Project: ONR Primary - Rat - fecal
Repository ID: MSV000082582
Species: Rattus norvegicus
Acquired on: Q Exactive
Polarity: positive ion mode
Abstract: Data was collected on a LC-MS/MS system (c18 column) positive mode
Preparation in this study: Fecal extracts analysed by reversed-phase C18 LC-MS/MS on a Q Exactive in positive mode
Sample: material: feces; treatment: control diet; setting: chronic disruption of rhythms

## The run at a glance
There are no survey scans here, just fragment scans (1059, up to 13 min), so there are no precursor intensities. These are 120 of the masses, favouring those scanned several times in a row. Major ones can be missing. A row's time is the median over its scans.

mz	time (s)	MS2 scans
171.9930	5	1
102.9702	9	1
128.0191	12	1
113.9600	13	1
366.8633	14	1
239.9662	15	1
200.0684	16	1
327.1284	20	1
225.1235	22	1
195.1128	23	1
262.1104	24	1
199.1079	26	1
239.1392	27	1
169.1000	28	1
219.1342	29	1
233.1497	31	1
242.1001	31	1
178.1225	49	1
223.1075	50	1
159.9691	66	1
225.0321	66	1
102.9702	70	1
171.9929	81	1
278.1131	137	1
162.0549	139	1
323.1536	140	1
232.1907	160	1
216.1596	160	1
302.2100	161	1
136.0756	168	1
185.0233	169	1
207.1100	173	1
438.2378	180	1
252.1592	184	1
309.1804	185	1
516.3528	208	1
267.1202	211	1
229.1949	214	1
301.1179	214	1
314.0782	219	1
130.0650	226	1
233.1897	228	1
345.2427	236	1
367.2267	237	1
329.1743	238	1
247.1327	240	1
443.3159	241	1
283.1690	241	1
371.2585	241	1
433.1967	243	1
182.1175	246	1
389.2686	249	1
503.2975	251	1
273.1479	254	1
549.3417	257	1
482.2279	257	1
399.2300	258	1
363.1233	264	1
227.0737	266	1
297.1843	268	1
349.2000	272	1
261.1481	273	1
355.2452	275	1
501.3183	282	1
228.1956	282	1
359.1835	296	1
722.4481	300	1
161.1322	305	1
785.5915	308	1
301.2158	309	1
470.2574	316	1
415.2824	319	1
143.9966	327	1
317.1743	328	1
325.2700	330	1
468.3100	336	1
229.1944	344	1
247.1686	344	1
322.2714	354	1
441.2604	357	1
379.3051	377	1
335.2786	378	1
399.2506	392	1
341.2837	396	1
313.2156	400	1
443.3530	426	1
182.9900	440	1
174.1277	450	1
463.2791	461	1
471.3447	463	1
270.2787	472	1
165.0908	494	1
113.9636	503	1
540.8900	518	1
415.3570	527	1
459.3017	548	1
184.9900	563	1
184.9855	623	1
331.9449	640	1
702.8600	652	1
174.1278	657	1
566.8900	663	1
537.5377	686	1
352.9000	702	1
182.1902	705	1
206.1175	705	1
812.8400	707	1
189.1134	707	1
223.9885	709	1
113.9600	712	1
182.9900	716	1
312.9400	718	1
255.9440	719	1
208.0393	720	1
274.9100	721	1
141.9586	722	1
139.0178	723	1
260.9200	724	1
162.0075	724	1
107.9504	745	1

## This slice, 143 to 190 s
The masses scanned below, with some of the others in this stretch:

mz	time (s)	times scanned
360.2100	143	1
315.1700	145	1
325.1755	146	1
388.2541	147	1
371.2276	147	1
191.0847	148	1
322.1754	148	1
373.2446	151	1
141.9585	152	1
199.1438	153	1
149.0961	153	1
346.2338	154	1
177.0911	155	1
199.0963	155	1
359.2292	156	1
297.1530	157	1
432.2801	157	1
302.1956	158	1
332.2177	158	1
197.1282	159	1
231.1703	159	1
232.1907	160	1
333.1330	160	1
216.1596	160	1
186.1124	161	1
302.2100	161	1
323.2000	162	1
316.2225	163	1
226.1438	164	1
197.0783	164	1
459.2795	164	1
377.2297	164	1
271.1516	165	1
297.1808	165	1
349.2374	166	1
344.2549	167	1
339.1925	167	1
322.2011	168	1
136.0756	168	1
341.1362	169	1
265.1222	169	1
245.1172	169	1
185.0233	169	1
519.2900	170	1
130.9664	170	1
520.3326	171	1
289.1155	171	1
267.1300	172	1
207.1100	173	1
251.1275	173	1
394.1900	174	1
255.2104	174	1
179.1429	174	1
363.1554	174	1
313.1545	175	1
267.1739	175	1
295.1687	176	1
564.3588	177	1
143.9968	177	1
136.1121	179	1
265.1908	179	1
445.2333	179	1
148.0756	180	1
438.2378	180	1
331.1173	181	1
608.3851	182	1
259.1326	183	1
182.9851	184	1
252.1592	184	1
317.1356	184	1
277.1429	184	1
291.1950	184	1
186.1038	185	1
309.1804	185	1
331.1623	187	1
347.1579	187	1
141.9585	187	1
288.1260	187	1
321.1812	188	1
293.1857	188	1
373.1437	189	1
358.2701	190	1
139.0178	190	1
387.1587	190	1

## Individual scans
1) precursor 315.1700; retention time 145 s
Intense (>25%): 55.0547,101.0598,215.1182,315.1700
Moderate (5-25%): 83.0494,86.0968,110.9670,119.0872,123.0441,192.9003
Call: Ion formula probably C18H23N2O3+. (p = 0.70).
Peak assignments: 55.0547 C4H7+; 83.0494 C5H7O+; 86.0968 C5H12N+; 101.0598 C5H9O2+; 123.0441 C7H7O2+; 215.1182 C13H15N2O+; 315.1700 precursor

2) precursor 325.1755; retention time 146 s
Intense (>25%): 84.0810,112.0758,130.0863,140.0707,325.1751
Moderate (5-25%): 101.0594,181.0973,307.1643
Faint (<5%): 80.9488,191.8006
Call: Ion formula probably C16H25N2O5+. (p = 0.63).
Peak assignments: 84.0810 C5H10N+; 101.0594 C5H9O2+; 112.0758 C6H10NO+; 130.0863 C6H12NO2+; 140.0707 C7H10NO2+; 181.0973 C9H13N2O2+; 307.1643 C16H23N2O4+ (H2O lost); 325.1751 precursor

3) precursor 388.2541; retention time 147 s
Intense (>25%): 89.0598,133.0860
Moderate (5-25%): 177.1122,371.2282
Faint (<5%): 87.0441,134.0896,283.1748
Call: [M+NH4]+ of C16H34O9: Octaethylene glycol, OCCOCCOCCOCCOCCOCCOCCOCCO. (p = 0.91).
Peak assignments: 87.0441 C4H7O2+; 89.0598 C4H9O2+ (*CCOCCO); 133.0860 C6H13O3+ (*CCOCCOCCO); 177.1122 C8H17O4+ (*CCOCCOCCOCCO); 371.2282 C16H35O9+ (NH3 lost)
Possible structures for C16H34O9 [M+NH4]+ (probability): Octaethylene glycol, OCCOCCOCCOCCOCCOCCOCCOCCO, p=0.91; other, p=0.09

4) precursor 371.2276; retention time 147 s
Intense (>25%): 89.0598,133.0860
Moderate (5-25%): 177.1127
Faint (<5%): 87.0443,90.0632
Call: Appears at about the same time as scan 3, and together they fit one molecule, C16H34O9, as [M+NH4]+ there and [M+H]+ here. That would make the ion C16H35O9+.
Peak assignments: 87.0443 C4H7O2+; 89.0598 C4H9O2+; 133.0860 C6H13O3+; 177.1127 C8H17O4+

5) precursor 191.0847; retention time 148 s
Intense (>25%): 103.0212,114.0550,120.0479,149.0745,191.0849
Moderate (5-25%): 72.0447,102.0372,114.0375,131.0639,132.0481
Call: C7H15N2O2S+; most likely C7H14N2O2S as [M+H]+. No structure assigned. (p = 0.90).
Peak assignments: 72.0447 C3H6NO+; 102.0372 C4H8NS+ (C3H7NO2 lost); 103.0212 C4H7OS+ (C3H8N2O lost); 114.0375 C5H8NS+ (C2H7NO2 lost); 114.0550 C5H8NO2+ (C2H7NS lost); 120.0479 C4H10NOS+ (C3H5NO lost); 131.0639 C5H11N2S+ (C2H4O2 lost); 132.0481 C5H10NOS+ (C2H5NO lost); 149.0745 C5H13N2OS+ (C2H2O lost); 191.0849 precursor
Possible structures for C7H14N2O2S [M+H]+ (probability): S-[2-(3-aminopropanoylamino)ethyl] ethanethioate, CC(=O)SCCNC(=O)CCN, p=0.38; CC(=O)NCCC(=O)SCCN (in silico), p=0.04; other, p=0.58

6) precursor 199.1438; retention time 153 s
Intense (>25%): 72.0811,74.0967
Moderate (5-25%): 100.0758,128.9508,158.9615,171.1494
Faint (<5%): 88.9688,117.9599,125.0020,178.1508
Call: Ion formula C10H19N2O2+; adduct and structure open. (p = 1.00).
Peak assignments: 72.0811 C4H10N+; 74.0967 C4H12N+; 100.0758 C5H10NO+ (C5H9NO lost); 171.1494 C9H19N2O+ (CO lost)
Possible structures (probability): 3,6-Diisopropylpiperazine-2,5-dione, CC(C)C1NC(=O)C(C(C)C)NC1=O as [M+H]+, p=0.18; 3-propan-2-yl-6-propylpiperazine-2,5-dione, CCCC1NC(=O)C(C(C)C)NC1=O as [M+H]+, p=0.04; Valylvaline, CC(C)C(N)C(=O)NC(C(=O)O)C(C)C as [M+H-H2O]+, p=0.04; other, p=0.74

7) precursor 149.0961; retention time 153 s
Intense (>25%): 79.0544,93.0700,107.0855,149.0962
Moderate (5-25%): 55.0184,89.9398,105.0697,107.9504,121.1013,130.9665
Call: Ion formula C10H13O+; adduct and structure open. (p = 1.00).
Peak assignments: 55.0184 C3H3O+ (C7H10 lost); 79.0544 C6H7+ (C4H6O lost); 93.0700 C7H9+ (C3H4O lost); 105.0697 C8H9+ (C2H4O lost); 107.0855 C8H11+ (C2H2O lost); 121.1013 C9H13+ (CO lost); 149.0962 precursor

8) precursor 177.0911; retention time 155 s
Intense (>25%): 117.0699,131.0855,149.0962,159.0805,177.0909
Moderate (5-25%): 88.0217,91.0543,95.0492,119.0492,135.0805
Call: C11H13O2+; most likely C11H12O2 as [M+H]+. No structure assigned. (p = 0.84).
Peak assignments: 91.0543 C7H7+ (C4H6O2 lost); 95.0492 C6H7O+ (C5H6O lost); 117.0699 C9H9+ (C2H4O2 lost); 119.0492 C8H7O+ (C3H6O lost); 131.0855 C10H11+ (CH2O2 lost); 135.0805 C9H11O+ (C2H2O lost); 149.0962 C10H13O+ (CO lost); 159.0805 C11H11O+ (H2O lost); 177.0909 precursor
Possible structures for C11H12O2 [M+H]+ (probability): tetracyclo[6.3.0.02,6.05,9]undecane-3,11-dione, O=C1CC2C3CC(=O)C4C3CC2C14, p=0.06; 2,3a,5,6,7,7a-hexahydro-1H-cyclopenta[a]pentalene-3,4-dione, O=C1CCC2=C1C1C(=O)CCC1C2, p=0.04; other, p=0.90

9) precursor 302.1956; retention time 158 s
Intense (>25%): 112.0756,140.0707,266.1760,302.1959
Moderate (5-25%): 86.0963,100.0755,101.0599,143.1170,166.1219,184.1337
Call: C15H28NO5+; most likely C15H27NO5 as [M+H]+. No structure assigned. (p = 0.91).
Peak assignments: 86.0963 C5H12N+; 100.0755 C5H10NO+; 101.0599 C5H9O2+; 112.0756 C6H10NO+; 140.0707 C7H10NO2+; 166.1219 C10H16NO+; 184.1337 C10H18NO2+; 266.1760 C15H24NO3+ (2 H2O lost); 302.1959 precursor

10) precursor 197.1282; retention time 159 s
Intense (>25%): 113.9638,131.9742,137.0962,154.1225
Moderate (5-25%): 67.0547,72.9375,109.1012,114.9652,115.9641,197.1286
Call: Ion formula C10H17N2O2+; adduct and structure open. (p = 0.97).
Peak assignments: 67.0547 C5H7+; 109.1012 C8H13+ (C2H4N2O2 lost); 137.0962 C9H13O+ (CH4N2O lost); 154.1225 C9H16NO+ (HNCO lost); 197.1286 precursor

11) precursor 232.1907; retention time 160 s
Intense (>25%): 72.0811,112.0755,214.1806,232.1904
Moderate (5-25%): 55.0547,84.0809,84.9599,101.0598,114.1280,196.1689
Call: C12H26NO3+; most likely C12H25NO3 as [M+H]+. No structure assigned. (p = 0.96).
Peak assignments: 55.0547 C4H7+; 72.0811 C4H10N+; 84.0809 C5H10N+; 101.0598 C5H9O2+; 112.0755 C6H10NO+; 114.1280 C7H16N+; 196.1689 C12H22NO+ (2 H2O lost); 214.1806 C12H24NO2+ (H2O lost); 232.1904 precursor

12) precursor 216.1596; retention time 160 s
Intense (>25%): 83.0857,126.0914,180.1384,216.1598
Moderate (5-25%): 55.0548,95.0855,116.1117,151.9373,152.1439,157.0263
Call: Ion formula C11H22NO3+; adduct and structure open. (p = 1.00).
Peak assignments: 55.0548 C4H7+; 83.0857 C6H11+; 95.0855 C7H11+; 126.0914 C7H12NO+ (C4H10O2 lost); 152.1439 C10H18N+ (CH2O2 + H2O lost); 180.1384 C11H18NO+ (2 H2O lost); 216.1598 precursor

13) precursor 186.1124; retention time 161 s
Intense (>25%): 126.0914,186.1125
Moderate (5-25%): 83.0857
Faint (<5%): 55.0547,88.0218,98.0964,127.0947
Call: Ion formula C9H16NO3+; adduct and structure open. (p = 0.99).
Peak assignments: 55.0547 C4H7+; 83.0857 C6H11+; 126.0914 C7H12NO+ (C2H4O2 lost); 186.1125 precursor

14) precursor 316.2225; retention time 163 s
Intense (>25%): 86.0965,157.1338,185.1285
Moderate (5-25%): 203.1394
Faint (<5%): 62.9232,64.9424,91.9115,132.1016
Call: C15H30N3O4+; most likely C15H29N3O4 as [M+H]+. No structure assigned. (p = 1.00).
Peak assignments: 86.0965 C5H12N+; 132.1016 C6H14NO2+; 157.1338 C8H17N2O+; 185.1285 C9H17N2O2+; 203.1394 C9H19N2O3+
Possible structures for C15H29N3O4 [M+H]+ (probability): Leu-Ala-Leu, CC(C)CC(N)C(=O)NC(C)C(=O)NC(CC(C)C)C(=O)O, p=0.13; other, p=0.87

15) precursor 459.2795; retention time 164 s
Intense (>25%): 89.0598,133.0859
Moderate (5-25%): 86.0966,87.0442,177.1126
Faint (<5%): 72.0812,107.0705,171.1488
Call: [M+H]+ of C20H42O11: decaethylene glycol, OCCOCCOCCOCCOCCOCCOCCOCCOCCOCCO. (p = 0.91).
Peak assignments: 87.0442 C4H7O2+; 89.0598 C4H9O2+ (*CCOCCO); 133.0859 C6H13O3+ (*CCOCCOCCO); 177.1126 C8H17O4+ (*CCOCCOCCOCCO)
Possible structures for C20H42O11 [M+H]+ (probability): decaethylene glycol, OCCOCCOCCOCCOCCOCCOCCOCCOCCOCCO, p=0.91; other, p=0.09

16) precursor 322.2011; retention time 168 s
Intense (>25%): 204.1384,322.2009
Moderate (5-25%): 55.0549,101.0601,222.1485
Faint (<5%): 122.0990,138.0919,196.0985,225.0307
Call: Ion formula C18H28NO4+; adduct and structure open. (p = 1.00).
Peak assignments: 55.0549 C4H7+; 101.0601 C5H9O2+; 138.0919 C8H12NO+; 204.1384 C13H18NO+; 222.1485 C13H20NO2+; 322.2009 precursor

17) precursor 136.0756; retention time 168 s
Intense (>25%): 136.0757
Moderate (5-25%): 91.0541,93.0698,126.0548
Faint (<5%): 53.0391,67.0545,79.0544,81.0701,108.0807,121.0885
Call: Ion formula C8H10NO+; adduct and structure open. (p = 1.00).
Peak assignments: 53.0391 C4H5+ (C4H5NO lost); 67.0545 C5H7+ (C3H3NO lost); 79.0544 C6H7+ (C2H3NO lost); 81.0701 C6H9+ (C2HNO lost); 91.0541 C7H7+ (CH3NO lost); 93.0698 C7H9+ (HNCO lost); 108.0807 C7H10N+ (CO lost); 136.0757 precursor

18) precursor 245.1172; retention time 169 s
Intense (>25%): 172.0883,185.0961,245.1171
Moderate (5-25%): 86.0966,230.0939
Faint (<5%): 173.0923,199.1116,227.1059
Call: Ion formula C15H17O3+; adduct and structure open. (p = 0.99).
Peak assignments: 172.0883 C12H12O+•; 185.0961 C13H13O+ (C2H4O2 lost); 199.1116 C14H15O+ (CH2O2 lost); 245.1171 precursor

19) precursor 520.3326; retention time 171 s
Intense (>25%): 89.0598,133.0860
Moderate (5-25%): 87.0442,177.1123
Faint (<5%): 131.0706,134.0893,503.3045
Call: [M+NH4]+ of undecaethylene glycol (C22H46O12); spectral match. C(O)COCCOCCOCCOCCOCCOCCOCCOCCOCCOCCO.
Peak assignments: 87.0442 C4H7O2+; 89.0598 C4H9O2+ (*CCOCCO); 131.0706 C6H11O3+; 133.0860 C6H13O3+ (*CCOCCOCCO); 177.1123 C8H17O4+ (*CCOCCOCCOCCO); 503.3045 C22H47O12+ (NH3 lost)

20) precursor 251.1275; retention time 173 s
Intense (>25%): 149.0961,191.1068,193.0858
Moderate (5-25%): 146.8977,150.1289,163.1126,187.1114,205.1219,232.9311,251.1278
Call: C14H19O4+; most likely C14H18O4 as [M+H]+. No structure assigned. (p = 0.93).
Peak assignments: 149.0961 C10H13O+; 163.1126 C11H15O+ (C3H4O3 lost); 187.1114 C13H15O+ (CH2O2 + H2O lost); 191.1068 C12H15O2+ (C2H4O2 lost); 193.0858 C11H13O3+ (C3H6O lost); 205.1219 C13H17O2+ (CH2O2 lost); 251.1278 precursor

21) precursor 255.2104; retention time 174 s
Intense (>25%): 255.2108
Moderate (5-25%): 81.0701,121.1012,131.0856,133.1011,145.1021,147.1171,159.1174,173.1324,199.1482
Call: Ion formula C19H27+; adduct and structure open. (p = 1.00).
Peak assignments: 81.0701 C6H9+; 121.1012 C9H13+; 131.0856 C10H11+; 133.1011 C10H13+; 145.1021 C11H13+; 147.1171 C11H15+; 159.1174 C12H15+ (C7H12 lost); 173.1324 C13H17+ (C6H10 lost); 199.1482 C15H19+ (C4H8 lost); 255.2108 precursor

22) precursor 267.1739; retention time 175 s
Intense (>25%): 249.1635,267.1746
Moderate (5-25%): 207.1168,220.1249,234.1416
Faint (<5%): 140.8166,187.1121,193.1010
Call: Ion formula C19H23O+; adduct and structure open. (p = 0.99).
Peak assignments: 187.1121 C13H15O+ (C6H8 lost); 193.1010 C15H13+ (C4H10O lost); 207.1168 C16H15+ (C3H8O lost); 220.1249 C17H16+•; 249.1635 C19H21+ (H2O lost); 267.1746 precursor

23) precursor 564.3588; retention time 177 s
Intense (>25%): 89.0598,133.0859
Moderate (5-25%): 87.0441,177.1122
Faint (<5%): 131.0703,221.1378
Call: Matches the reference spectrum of dodecaethylene glycol. Formula C24H50O13, ion [M+NH4]+, structure OCCOCCOCCOCCOCCOCCOCCOCCOCCOCCOCCOCCO.
Peak assignments: 87.0441 C4H7O2+; 89.0598 C4H9O2+ (*CCOCCO); 131.0703 C6H11O3+; 133.0859 C6H13O3+ (*CCOCCOCCO); 177.1122 C8H17O4+ (*CCOCCOCCOCCO); 221.1378 C10H21O5+ (*CCOCCOCCOCCOCCO)

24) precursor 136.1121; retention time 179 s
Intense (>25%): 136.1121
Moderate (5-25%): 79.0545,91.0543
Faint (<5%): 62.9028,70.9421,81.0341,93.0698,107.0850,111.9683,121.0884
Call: Ion formula C9H14N+; adduct and structure open. (p = 1.00).
Peak assignments: 79.0545 C6H7+ (C3H7N lost); 91.0543 C7H7+ (C2H7N lost); 93.0698 C7H9+ (C2H5N lost); 107.0850 C8H11+ (CH3N lost); 121.0884 C8H11N+•; 136.1121 precursor

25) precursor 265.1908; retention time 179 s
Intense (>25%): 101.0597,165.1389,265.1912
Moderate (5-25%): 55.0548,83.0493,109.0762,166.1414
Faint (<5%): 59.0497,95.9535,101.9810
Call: Ion formula probably C15H25N2O2+. (p = 0.63).
Peak assignments: 55.0548 C4H7+; 59.0497 C3H7O+; 83.0493 C5H7O+; 101.0597 C5H9O2+; 109.0762 C6H9N2+; 165.1389 C10H17N2+; 265.1912 precursor

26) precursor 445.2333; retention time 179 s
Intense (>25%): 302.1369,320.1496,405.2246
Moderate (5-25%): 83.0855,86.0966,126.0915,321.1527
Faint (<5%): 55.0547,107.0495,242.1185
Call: Fragments with one fitting formula: 126.0915 C7H12NO+, 86.0966 C5H12N+, 83.0855 C6H11+.

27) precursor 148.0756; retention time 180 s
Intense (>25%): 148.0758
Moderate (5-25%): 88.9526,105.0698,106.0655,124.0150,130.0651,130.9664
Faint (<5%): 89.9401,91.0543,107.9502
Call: Ion formula C9H10NO+; adduct and structure open.

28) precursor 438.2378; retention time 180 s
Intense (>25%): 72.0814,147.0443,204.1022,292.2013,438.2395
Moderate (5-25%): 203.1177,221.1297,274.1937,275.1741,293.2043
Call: C25H31N3O4, [M+H]+: Dicoumaroyl Spermidine or an isomer (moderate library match). O=C(C=Cc1ccc(O)cc1)NCCCCNCCCNC(=O)C=Cc1ccc(O)cc1.
Peak assignments: 72.0814 C4H10N+; 147.0443 C9H7O2+; 203.1177 C12H15N2O+; 204.1022 C12H14NO2+; 292.2013 C16H26N3O2+; 438.2395 precursor

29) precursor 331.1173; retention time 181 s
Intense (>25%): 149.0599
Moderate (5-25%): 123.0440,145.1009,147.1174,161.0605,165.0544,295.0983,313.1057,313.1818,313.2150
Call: C18H19O6+; most likely C18H18O6 as [M+H]+. No structure assigned. (p = 0.94).
Peak assignments: 123.0440 C7H7O2+; 145.1009 C11H13+; 147.1174 C11H15+; 149.0599 C9H9O2+; 161.0605 C10H9O2+; 165.0544 C9H9O3+
Possible structures for C18H18O6 [M+H]+ (probability): 3,4-bis[(3,4-dihydroxyphenyl)methyl]oxolan-2-one, O=C1OCC(Cc2ccc(O)c(O)c2)C1Cc1ccc(O)c(O)c1, p=0.13; O=C1OCC(Cc2cc(O)cc(O)c2)C1Cc1cc(O)cc(O)c1 (in silico), p=0.06; other, p=0.81

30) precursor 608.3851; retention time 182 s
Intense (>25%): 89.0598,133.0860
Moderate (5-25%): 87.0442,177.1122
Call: [M+NH4]+ of C26H54O14. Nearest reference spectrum HO-PEG13-OH, OCCOCCOCCOCCOCCOCCOCCOCCOCCOCCOCCOCCOCCO; the fit is partial, so an isomer is as likely.
Peak assignments: 87.0442 C4H7O2+; 89.0598 C4H9O2+; 133.0860 C6H13O3+; 177.1122 C8H17O4+

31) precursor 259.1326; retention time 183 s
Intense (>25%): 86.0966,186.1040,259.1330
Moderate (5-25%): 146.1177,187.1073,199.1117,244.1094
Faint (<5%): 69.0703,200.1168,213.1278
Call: Neutral losses: C2H4O2 to 199.1117. Fragments with one fitting formula: 86.0966 C5H12N+.

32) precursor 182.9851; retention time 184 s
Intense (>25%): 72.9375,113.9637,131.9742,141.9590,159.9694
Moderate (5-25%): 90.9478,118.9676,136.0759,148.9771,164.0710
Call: Likely inorganic or metal-containing ion. (p = 0.80)

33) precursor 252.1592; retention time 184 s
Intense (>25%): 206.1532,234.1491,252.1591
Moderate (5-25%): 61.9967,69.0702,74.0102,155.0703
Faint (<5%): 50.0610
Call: C14H22NO3+; most likely C14H21NO3 as [M+H]+. No structure assigned. (p = 0.83).
Peak assignments: 69.0702 C5H9+; 155.0703 C8H11O3+ (C6H11N lost); 206.1532 C13H20NO+ (CH2O2 lost); 234.1491 C14H20NO2+ (H2O lost); 252.1591 precursor

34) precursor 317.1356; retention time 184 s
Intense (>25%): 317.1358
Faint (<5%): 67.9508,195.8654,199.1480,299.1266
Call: Ion formula C16H22NaO5+; adduct and structure open. (p = 0.92).
Peak assignments: 199.1480 C15H19+; 299.1266 C16H20NaO4+ (H2O lost); 317.1358 precursor

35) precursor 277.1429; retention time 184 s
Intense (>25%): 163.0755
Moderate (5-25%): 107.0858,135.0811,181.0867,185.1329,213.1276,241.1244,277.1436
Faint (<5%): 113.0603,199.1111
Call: Ion formula C16H21O4+; adduct and structure open. (p = 1.00).
Peak assignments: 107.0858 C8H11+; 113.0603 C6H9O2+; 135.0811 C9H11O+; 163.0755 C10H11O2+; 181.0867 C10H13O3+ (C6H8O lost); 185.1329 C14H17+ (C2H4O4 lost); 199.1111 C14H15O+ (C2H6O3 lost); 213.1276 C15H17O+ (CH2O2 + H2O lost); 277.1436 precursor
Possible structures for C16H20O4 [M+H]+ (probability): CC1=C(C)C(=O)C(CCC2(C)CCC(=O)O2)=C(C)C1=O, p=0.15; CC(=CCC1=C(C)C(=O)C(C)=C(C)C1=O)CCC(=O)O, p=0.09; other, p=0.76

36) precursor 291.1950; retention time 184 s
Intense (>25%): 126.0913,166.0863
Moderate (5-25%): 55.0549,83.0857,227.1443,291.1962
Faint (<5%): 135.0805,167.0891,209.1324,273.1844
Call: Ion formula C18H27O3+; adduct and structure open. This ion alone may not settle the call. Some main peaks are unassigned, so the spectrum may be mixed.

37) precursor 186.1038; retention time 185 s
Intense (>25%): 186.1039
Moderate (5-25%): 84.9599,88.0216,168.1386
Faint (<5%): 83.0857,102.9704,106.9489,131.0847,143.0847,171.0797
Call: Fragments with one fitting formula: 83.0857 C6H11+.

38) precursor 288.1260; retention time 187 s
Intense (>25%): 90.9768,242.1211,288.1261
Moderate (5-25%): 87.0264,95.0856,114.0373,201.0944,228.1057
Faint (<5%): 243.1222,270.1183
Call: Ion formula C13H22NO4S+; adduct and structure open. (p = 0.91).
Peak assignments: 87.0264 C4H7S+; 95.0856 C7H11+; 114.0373 C5H8NS+; 201.0944 C10H17O2S+ (C3H5NO2 lost); 228.1057 C11H18NO2S+ (C2H4O2 lost); 242.1211 C12H20NO2S+ (CH2O2 lost); 288.1261 precursor

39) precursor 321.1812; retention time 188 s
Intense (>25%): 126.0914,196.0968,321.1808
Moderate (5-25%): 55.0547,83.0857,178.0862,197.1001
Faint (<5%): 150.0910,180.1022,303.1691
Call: Ion formula probably C17H25N2O4+. (p = 0.81).
Peak assignments: 55.0547 C4H7+; 83.0857 C6H11+; 126.0914 C7H12NO+; 150.0910 C9H12NO+; 178.0862 C10H12NO2+; 196.0968 C10H14NO3+; 321.1808 precursor

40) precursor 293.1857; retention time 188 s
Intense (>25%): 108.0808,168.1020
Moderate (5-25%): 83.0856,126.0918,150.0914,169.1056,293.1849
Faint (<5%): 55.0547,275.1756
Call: Ion formula C16H25N2O3+; adduct and structure open. (p = 0.98).
Peak assignments: 83.0856 C6H11+; 108.0808 C7H10N+; 126.0918 C7H12NO+; 150.0914 C9H12NO+; 168.1020 C9H14NO2+; 293.1849 precursor

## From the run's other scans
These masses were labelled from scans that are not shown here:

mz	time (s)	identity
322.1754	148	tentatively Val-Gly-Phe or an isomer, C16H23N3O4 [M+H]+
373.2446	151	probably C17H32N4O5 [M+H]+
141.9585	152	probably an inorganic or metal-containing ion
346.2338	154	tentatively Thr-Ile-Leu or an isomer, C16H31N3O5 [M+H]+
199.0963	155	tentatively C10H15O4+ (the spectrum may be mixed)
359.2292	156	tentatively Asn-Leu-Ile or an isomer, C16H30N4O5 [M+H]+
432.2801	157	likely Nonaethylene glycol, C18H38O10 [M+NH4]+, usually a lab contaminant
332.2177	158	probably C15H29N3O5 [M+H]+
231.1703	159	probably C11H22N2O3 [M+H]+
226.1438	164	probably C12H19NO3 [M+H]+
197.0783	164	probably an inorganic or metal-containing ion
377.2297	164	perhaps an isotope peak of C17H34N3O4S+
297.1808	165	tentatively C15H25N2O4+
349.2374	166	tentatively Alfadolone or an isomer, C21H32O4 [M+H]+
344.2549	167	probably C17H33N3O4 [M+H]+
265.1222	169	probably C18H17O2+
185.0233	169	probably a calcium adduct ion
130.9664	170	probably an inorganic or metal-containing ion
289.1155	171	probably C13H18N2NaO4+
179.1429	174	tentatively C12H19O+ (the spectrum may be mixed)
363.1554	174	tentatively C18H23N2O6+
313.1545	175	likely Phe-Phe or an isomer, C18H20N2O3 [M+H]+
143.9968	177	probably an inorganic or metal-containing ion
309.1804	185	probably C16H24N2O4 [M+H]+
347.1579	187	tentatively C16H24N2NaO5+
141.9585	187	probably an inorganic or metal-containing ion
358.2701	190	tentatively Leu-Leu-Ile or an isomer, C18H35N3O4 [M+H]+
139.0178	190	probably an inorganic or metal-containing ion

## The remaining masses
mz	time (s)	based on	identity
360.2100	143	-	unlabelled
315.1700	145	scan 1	tentatively C18H23N2O3+
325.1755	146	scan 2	tentatively C16H25N2O5+
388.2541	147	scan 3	Octaethylene glycol, C16H34O9 [M+NH4]+, usually a lab contaminant
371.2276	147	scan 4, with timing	probably [M+H]+ of the molecule that gives 388.2541 (Octaethylene glycol), usually a lab contaminant
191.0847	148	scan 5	probably C7H14N2O2S [M+H]+
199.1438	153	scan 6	C10H19N2O2+
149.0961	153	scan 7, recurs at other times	C10H13O+ (perhaps background, or a peak's tail)
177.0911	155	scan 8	probably C11H12O2 [M+H]+
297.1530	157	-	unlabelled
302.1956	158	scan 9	probably C15H27NO5 [M+H]+
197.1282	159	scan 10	C10H17N2O2+
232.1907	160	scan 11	probably C12H25NO3 [M+H]+
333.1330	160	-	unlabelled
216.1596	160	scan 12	C11H22NO3+
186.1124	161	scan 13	C9H16NO3+
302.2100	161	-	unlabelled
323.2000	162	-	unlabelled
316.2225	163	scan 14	probably C15H29N3O4 [M+H]+
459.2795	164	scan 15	decaethylene glycol, C20H42O11 [M+H]+, usually a lab contaminant
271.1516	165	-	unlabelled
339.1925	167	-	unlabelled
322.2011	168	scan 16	C18H28NO4+
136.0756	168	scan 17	C8H10NO+
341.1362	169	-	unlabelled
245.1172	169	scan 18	C15H17O3+
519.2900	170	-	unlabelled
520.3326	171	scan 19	putatively undecaethylene glycol, C22H46O12 [M+NH4]+, usually a lab contaminant
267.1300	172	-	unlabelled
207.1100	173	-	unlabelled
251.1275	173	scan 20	probably C14H18O4 [M+H]+
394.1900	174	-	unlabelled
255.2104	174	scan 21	C19H27+
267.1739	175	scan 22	C19H23O+
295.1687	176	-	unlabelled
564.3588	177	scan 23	putatively dodecaethylene glycol, C24H50O13 [M+NH4]+, usually a lab contaminant
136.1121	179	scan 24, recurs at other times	C9H14N+ (perhaps background, or a peak's tail)
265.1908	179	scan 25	tentatively C15H25N2O2+
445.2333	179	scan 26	unlabelled
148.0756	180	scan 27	probably C9H10NO+
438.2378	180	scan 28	tentatively Dicoumaroyl Spermidine or an isomer, C25H31N3O4 [M+H]+
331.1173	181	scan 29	probably C18H18O6 [M+H]+
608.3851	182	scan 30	tentatively HO-PEG13-OH or an isomer, C26H54O14 [M+NH4]+, usually a lab contaminant
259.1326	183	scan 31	unlabelled
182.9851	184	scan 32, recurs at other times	probably an inorganic or metal-containing ion (perhaps background, or a peak's tail)
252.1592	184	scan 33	probably C14H21NO3 [M+H]+
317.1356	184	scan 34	C16H22NaO5+
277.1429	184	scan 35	C16H21O4+
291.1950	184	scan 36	probably C18H27O3+ (the spectrum may be mixed)
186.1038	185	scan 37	unlabelled
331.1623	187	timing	probably [M+Na]+ of the molecule that gives 309.1804 (C16H24N2O4)
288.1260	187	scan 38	C13H22NO4S+
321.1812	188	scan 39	tentatively C17H25N2O4+
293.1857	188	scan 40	C16H25N2O3+
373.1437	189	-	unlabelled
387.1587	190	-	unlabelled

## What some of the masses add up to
- At 147 s, 2 masses probably come from one molecule, Octaethylene glycol (C16H34O9), usually a lab contaminant: 388.2541 [M+NH4]+ and 371.2276 [M+H]+.
- At 185 s, 2 masses probably come from one molecule, C16H24N2O4: 309.1804 [M+H]+ and 331.1623 [M+Na]+.